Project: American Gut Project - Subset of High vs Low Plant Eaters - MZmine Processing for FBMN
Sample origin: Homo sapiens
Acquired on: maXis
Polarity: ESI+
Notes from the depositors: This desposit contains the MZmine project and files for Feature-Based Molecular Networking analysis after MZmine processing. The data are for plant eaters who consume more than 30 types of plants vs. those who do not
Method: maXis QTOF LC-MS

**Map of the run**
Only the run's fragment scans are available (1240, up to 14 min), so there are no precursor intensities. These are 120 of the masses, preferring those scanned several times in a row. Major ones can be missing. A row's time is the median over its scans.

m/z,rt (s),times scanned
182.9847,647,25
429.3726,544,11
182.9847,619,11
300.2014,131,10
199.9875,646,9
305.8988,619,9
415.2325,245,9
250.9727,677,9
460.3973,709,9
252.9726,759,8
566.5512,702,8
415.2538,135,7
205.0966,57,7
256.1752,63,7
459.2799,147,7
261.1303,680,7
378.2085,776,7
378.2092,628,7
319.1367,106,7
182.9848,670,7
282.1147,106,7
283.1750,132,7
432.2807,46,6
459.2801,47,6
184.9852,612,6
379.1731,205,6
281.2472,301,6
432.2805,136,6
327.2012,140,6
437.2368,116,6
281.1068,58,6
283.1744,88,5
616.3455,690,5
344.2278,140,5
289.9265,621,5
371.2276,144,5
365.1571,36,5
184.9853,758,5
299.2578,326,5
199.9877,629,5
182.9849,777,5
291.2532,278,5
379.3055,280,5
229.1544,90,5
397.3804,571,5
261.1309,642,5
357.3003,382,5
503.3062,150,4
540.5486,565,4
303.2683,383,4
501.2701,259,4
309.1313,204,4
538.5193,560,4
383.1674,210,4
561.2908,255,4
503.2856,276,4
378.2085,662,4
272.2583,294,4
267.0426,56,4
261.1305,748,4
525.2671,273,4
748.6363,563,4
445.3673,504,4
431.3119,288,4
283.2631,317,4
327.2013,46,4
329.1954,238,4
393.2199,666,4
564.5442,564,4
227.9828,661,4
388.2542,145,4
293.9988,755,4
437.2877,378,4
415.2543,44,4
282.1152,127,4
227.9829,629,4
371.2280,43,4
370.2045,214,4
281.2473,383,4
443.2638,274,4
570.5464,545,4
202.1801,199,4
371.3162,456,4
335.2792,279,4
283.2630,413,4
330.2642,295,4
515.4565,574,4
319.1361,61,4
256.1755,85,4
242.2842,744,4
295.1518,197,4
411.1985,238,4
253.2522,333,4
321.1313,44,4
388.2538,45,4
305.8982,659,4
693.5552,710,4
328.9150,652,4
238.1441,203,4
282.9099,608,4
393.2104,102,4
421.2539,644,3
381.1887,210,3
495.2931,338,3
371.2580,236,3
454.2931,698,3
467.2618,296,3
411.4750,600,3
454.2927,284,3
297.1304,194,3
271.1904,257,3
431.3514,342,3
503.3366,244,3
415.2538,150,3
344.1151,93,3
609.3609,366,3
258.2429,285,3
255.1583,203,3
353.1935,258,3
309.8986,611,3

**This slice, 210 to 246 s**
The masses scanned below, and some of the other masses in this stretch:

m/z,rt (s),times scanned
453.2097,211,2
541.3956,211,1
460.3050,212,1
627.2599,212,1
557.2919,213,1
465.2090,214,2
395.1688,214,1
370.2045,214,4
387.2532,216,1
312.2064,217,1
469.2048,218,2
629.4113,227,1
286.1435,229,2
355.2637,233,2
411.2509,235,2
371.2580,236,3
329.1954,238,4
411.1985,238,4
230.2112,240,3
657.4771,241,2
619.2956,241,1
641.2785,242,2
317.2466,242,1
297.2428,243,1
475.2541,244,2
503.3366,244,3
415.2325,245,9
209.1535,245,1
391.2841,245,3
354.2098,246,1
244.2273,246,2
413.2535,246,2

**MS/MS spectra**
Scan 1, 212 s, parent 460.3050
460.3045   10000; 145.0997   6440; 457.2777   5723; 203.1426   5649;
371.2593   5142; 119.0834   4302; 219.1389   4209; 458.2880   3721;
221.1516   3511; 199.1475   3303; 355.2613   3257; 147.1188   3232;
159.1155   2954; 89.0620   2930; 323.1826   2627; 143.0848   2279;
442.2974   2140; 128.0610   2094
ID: The ion is C27H42NO5+.

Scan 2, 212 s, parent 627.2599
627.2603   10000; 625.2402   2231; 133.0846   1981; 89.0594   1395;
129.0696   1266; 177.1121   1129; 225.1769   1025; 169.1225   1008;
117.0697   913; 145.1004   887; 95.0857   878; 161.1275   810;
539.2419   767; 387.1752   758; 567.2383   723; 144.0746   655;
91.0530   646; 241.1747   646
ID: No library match. Formula: undetermined. Fragments with one fitting formula: 161.1275 C7H17N2O2+, 145.1004 C11H13+, 129.0696 C10H9+, 117.0697 C9H9+, 89.0594 C4H9O2+.

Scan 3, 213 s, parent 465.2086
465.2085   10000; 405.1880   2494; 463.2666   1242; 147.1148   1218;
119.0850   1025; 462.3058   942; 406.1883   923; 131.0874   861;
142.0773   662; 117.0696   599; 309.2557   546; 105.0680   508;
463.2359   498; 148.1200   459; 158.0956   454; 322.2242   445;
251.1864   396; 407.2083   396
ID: Ion formula probably C22H34NaO9+. This scan alone may not settle the call.

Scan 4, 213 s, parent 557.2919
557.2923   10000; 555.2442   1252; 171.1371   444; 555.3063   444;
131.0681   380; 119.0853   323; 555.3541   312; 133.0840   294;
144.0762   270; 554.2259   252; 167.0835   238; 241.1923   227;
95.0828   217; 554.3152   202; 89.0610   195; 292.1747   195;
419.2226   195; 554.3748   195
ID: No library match. Formula: undetermined. Fragments with one fitting formula: 171.1371 C10H19O2+, 144.0762 C5H10N3O2+, 119.0853 C9H11+.

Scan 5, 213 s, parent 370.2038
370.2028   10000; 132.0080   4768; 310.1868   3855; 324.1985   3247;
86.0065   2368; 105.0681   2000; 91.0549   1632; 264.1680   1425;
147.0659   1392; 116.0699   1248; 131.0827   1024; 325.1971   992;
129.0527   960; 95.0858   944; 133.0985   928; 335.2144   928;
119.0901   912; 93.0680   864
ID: The ion is C19H32NO4S+. This scan alone may not settle the call.

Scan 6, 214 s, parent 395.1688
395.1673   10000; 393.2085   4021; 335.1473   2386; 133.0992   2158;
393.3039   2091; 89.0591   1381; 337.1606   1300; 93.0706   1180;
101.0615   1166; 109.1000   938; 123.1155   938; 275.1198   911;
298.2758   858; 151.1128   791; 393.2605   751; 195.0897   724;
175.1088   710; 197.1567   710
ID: Ion formula probably C18H28NaO8+. This scan alone may not settle the call.

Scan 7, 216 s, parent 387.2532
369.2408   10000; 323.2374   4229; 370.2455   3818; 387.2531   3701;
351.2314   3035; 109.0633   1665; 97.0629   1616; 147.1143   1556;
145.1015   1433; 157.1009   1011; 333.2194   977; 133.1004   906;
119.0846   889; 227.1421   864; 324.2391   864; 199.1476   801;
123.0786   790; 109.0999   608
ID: [M+H]+ of C24H34O4; a weak lead is 3,12-Dioxochol-4-en-24-oic Acid, CC(CCC(=O)O)C1CCC2C3CCC4=CC(=O)CCC4(C)C3CC(=O)C12C or something close to it.

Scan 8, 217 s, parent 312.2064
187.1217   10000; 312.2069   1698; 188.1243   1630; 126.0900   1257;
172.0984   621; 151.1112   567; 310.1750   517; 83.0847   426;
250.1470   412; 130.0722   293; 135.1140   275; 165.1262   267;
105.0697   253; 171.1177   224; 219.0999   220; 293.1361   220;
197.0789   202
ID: The ion is C19H26N3O+. Confidence 0.99.
Assigned peaks:
312.2069: precursor
187.1217: C12H15N2+
151.1112: C10H15O+
126.0900: C7H12NO+
83.0847: C6H11+

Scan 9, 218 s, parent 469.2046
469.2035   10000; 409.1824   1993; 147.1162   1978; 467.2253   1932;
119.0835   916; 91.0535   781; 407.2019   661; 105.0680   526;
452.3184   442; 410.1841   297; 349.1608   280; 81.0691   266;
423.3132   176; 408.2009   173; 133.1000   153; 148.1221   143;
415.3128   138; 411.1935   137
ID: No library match. Formula: undetermined. Losses from the precursor: C2H4O2 to 409.1824. Fragments with one fitting formula: 147.1162 C11H15+, 133.1000 C10H13+, 91.0535 C7H7+, 81.0691 C6H9+.

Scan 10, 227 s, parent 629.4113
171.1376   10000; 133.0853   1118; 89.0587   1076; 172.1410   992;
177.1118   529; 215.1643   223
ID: Tentatively CCCCCCCC(=O)OCCOCCOCCOCCOCCOCCOCCOCCOCCOCCOCCO (C30H60O13, [M+H]+). Confidence 0.68. Class: Fatty Acyls.
Candidates for C30H60O13 [M+H]+, with the chance of each:
CCCCCCCC(=O)OCCOCCOCCOCCOCCOCCOCCOCCOCCOCCOCCO (68%)
CCCCC(CC)C(=O)OCCOCCOCCOCCOCCOCCOCCOCCOCCOCCOCCO (7%)
other (25%)
Assigned peaks:
177.1118: C8H17O4+
171.1376: C10H19O2+
133.0853: C6H13O3+
89.0587: C4H9O2+

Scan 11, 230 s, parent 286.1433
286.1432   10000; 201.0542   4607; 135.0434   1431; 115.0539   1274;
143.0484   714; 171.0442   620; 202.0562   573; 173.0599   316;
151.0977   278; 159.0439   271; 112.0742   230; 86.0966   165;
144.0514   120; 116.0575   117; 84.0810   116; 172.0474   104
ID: Neutral formula C17H19NO3 ([M+H]+); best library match Piperine, SMILES O=C(C=CC=Cc1ccc2c(c1)OCO2)N1CCCCC1. Isomers are not excluded. Compound class: Alkaloids and derivatives.
Assigned peaks:
286.1432: precursor
201.0542: C12H9O3+ (piece *C(=O)C=CC=Cc1ccc2c(c1)OCO2)
159.0439: C10H7O2+
143.0484: C10H7O+
135.0434: C8H7O2+
115.0539: C9H7+
112.0742: C6H10NO+ (piece *C(=O)N1CCCCC1)
86.0966: C5H12N+ (piece *N1CCCCC1)
84.0810: C5H10N+ tetrahydropyridinium (piperidine type)

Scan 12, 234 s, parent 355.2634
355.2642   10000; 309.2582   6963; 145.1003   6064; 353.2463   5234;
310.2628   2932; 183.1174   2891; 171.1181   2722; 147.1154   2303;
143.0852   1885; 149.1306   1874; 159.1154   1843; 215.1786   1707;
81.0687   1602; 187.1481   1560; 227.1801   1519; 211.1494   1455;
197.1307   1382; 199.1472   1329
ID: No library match. Formula: undetermined. Fragments with one fitting formula: 159.1154 C12H15+, 145.1003 C11H13+, 143.0852 C11H11+.

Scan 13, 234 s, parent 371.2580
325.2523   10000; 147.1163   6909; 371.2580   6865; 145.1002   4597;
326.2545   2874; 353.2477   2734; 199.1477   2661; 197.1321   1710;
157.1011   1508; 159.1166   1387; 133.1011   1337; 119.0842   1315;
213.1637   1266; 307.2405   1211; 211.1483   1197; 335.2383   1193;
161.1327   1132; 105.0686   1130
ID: The ion is C24H35O3+. Confidence 1.00. Class: Steroids and steroid derivatives.
Candidates for C24H34O3 [M+H]+, with the chance of each:
CC(CCC(=O)O)C1CCC2C3C=CC4C=CCCC4(C)C3CC(=O)C12C (in silico) (10%)
3-Oxo-5beta-chola-8(14),11-dien-24-oic Acid, CC(CCC(=O)O)C1CCC2=C3CCC4CC(=O)CCC4(C)C3C=CC21C (4%)
other (86%)
Assigned peaks:
371.2580: precursor
307.2405: C23H31+
199.1477: C15H19+
197.1321: C15H17+
159.1166: C12H15+
157.1011: C12H13+
147.1163: C11H15+
145.1002: C11H13+
133.1011: C10H13+
119.0842: C9H11+
105.0686: C8H9+

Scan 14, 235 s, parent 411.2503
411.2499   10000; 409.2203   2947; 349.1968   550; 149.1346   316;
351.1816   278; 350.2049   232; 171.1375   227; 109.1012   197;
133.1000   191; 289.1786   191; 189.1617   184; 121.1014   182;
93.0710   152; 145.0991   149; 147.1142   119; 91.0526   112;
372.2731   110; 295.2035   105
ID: Ion formula probably C24H36NaO4+. This ion alone may not settle the call.

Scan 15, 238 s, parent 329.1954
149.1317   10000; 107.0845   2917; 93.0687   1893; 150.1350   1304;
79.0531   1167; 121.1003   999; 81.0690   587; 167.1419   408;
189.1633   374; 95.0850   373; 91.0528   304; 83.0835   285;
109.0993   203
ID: C17H29O6+; most likely C17H28O6 as [M+H]+. No structure assigned. Confidence 0.90. Class: Carboxylic acids and derivatives.
Assigned peaks:
167.1419: C11H19O+
149.1317: C11H17+
121.1003: C9H13+
107.0845: C8H11+
93.0687: C7H9+
81.0690: C6H9+
79.0531: C6H7+

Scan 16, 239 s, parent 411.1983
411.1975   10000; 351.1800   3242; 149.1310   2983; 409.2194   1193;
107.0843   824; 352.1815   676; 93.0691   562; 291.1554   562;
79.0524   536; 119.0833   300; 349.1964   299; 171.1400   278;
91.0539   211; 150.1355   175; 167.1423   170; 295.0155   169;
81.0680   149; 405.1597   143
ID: The ion is C19H32NaO8+. This scan alone may not settle the call.

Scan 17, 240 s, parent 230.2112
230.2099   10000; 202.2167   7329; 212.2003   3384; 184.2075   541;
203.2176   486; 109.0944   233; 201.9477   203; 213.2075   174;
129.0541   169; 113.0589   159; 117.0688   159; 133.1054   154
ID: The ion is C13H28NO2+. This scan alone may not settle the call.

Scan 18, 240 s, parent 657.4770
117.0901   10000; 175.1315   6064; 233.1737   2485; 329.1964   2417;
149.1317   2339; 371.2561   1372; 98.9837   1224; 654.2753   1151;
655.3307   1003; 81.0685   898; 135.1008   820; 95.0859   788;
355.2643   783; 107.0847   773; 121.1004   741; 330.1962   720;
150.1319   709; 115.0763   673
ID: [M+H]+ of C33H68O12, probably PPG (11), CC(O)COC(C)COC(C)COC(C)COC(C)COC(C)COC(C)COC(C)COC(C)COC(C)COC(C)CO. Confidence 0.73. Class: Organooxygen compounds.
Candidates for C33H68O12 [M+H]+, with the chance of each:
PPG (11), CC(O)COC(C)COC(C)COC(C)COC(C)COC(C)COC(C)COC(C)COC(C)COC(C)COC(C)CO (73%)
other (27%)
Assigned peaks:
233.1737: C12H25O4+
175.1315: C9H19O3+
149.1317: C11H17+
135.1008: C6H15O3+
121.1004: C9H13+
117.0901: C6H13O2+
107.0847: C8H11+
95.0859: C7H11+
81.0685: C6H9+

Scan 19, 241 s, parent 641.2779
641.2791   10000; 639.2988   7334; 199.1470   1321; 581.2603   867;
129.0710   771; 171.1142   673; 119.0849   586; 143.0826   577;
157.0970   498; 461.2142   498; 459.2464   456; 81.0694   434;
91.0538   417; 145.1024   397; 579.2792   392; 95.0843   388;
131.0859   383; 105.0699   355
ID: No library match. Formula: undetermined. Fragments with one fitting formula: 119.0849 C9H11+, 91.0538 C7H7+, 81.0694 C6H9+.

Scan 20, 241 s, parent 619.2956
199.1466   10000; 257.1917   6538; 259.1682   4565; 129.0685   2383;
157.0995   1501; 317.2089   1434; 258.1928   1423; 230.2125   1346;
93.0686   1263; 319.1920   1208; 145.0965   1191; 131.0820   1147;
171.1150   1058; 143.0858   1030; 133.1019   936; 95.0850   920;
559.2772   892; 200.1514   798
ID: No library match. Formula: undetermined. Fragments with one fitting formula: 145.0965 C6H13N2O2+, 95.0850 C7H11+.

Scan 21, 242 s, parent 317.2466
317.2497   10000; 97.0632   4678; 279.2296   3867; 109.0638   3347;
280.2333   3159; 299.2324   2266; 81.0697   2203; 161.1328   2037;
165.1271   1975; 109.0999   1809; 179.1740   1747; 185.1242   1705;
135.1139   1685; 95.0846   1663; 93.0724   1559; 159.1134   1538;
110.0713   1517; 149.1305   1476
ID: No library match. Formula: undetermined. Fragments with one fitting formula: 109.0638 C7H9O+, 95.0846 C7H11+, 81.0697 C6H9+.

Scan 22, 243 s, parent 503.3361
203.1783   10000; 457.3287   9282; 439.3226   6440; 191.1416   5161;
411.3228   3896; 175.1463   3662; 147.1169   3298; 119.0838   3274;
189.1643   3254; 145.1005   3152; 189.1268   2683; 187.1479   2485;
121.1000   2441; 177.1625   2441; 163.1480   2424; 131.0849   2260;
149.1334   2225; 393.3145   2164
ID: C30H47O6+; most likely C30H46O6 as [M+H]+. No structure assigned. Confidence 0.71.
Candidates for C30H46O6 [M+H]+, with the chance of each:
Medicagenic acid, CC1(C)CCC2(C(=O)O)CCC3(C)C(=CCC4C5(C)CC(O)C(O)C(C)(C(=O)O)C5CCC43C)C2C1 (22%)
C=C(C)C1CCC2(C(=O)O)CCC3(C)C(CCC4C(C)(CC(=O)O)C(C(C)(C)C(=O)O)CCC43C)C12 (3%)
other (75%)
Assigned peaks:
457.3287: C29H45O4+
411.3228: C28H43O2+
203.1783: C15H23+
191.1416: C13H19O+
189.1268: C13H17O+
187.1479: C14H19+
177.1625: C13H21+
175.1463: C13H19+
163.1480: C12H19+
147.1169: C11H15+
145.1005: C11H13+
131.0849: C10H11+
121.1000: C9H13+

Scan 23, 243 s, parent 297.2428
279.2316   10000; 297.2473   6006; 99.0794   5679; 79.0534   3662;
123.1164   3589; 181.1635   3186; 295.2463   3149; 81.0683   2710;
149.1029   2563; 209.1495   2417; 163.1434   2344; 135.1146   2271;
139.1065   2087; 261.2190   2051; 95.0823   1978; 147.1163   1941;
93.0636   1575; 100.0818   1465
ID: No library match. Formula: undetermined. Losses from the precursor: H2O to 279.2316. Fragments with one fitting formula: 123.1164 C9H15+, 99.0794 C6H11O+, 79.0534 C6H7+.

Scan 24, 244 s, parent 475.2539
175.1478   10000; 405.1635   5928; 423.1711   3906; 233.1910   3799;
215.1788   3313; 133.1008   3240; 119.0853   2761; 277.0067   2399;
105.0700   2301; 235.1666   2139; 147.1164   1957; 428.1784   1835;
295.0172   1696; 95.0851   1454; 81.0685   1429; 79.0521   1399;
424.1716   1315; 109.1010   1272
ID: Ion formula probably C23H39O10+. This ion alone may not settle the call.

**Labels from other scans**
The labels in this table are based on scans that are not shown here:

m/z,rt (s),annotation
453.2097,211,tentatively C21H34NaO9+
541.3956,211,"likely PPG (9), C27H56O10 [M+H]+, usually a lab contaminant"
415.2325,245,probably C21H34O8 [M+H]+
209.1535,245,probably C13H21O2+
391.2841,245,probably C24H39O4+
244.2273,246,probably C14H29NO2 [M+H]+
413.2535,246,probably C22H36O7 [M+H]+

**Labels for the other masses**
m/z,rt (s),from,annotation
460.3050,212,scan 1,probably C27H42NO5+
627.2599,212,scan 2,unassigned
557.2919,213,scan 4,unassigned
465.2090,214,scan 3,tentatively C22H34NaO9+
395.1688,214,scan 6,tentatively C18H28NaO8+
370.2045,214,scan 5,probably C19H32NO4S+
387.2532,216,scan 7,"tentatively 3,12-Dioxochol-4-en-24-oic Acid or an isomer, C24H34O4 [M+H]+"
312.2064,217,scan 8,C19H26N3O+
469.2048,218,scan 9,unassigned
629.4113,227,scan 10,"tentatively CCCCCCCC(=O)OCCOCCOCCOCCOCCOCCOCCOCCOCCOCCOCCO, C30H60O13 [M+H]+, usually a lab contaminant"
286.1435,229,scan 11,"putatively Piperine, C17H19NO3 [M+H]+"
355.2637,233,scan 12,unassigned
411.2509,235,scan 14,tentatively C24H36NaO4+
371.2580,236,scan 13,C24H35O3+
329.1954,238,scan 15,probably C17H28O6 [M+H]+
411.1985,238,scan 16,probably C19H32NaO8+
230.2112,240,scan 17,probably C13H28NO2+
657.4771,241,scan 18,"likely PPG (11), C33H68O12 [M+H]+, usually a lab contaminant"
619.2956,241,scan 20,unassigned
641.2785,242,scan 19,unassigned
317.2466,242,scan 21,unassigned
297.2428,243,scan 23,unassigned
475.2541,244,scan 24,tentatively C23H39O10+
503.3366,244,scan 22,probably C30H46O6 [M+H]+
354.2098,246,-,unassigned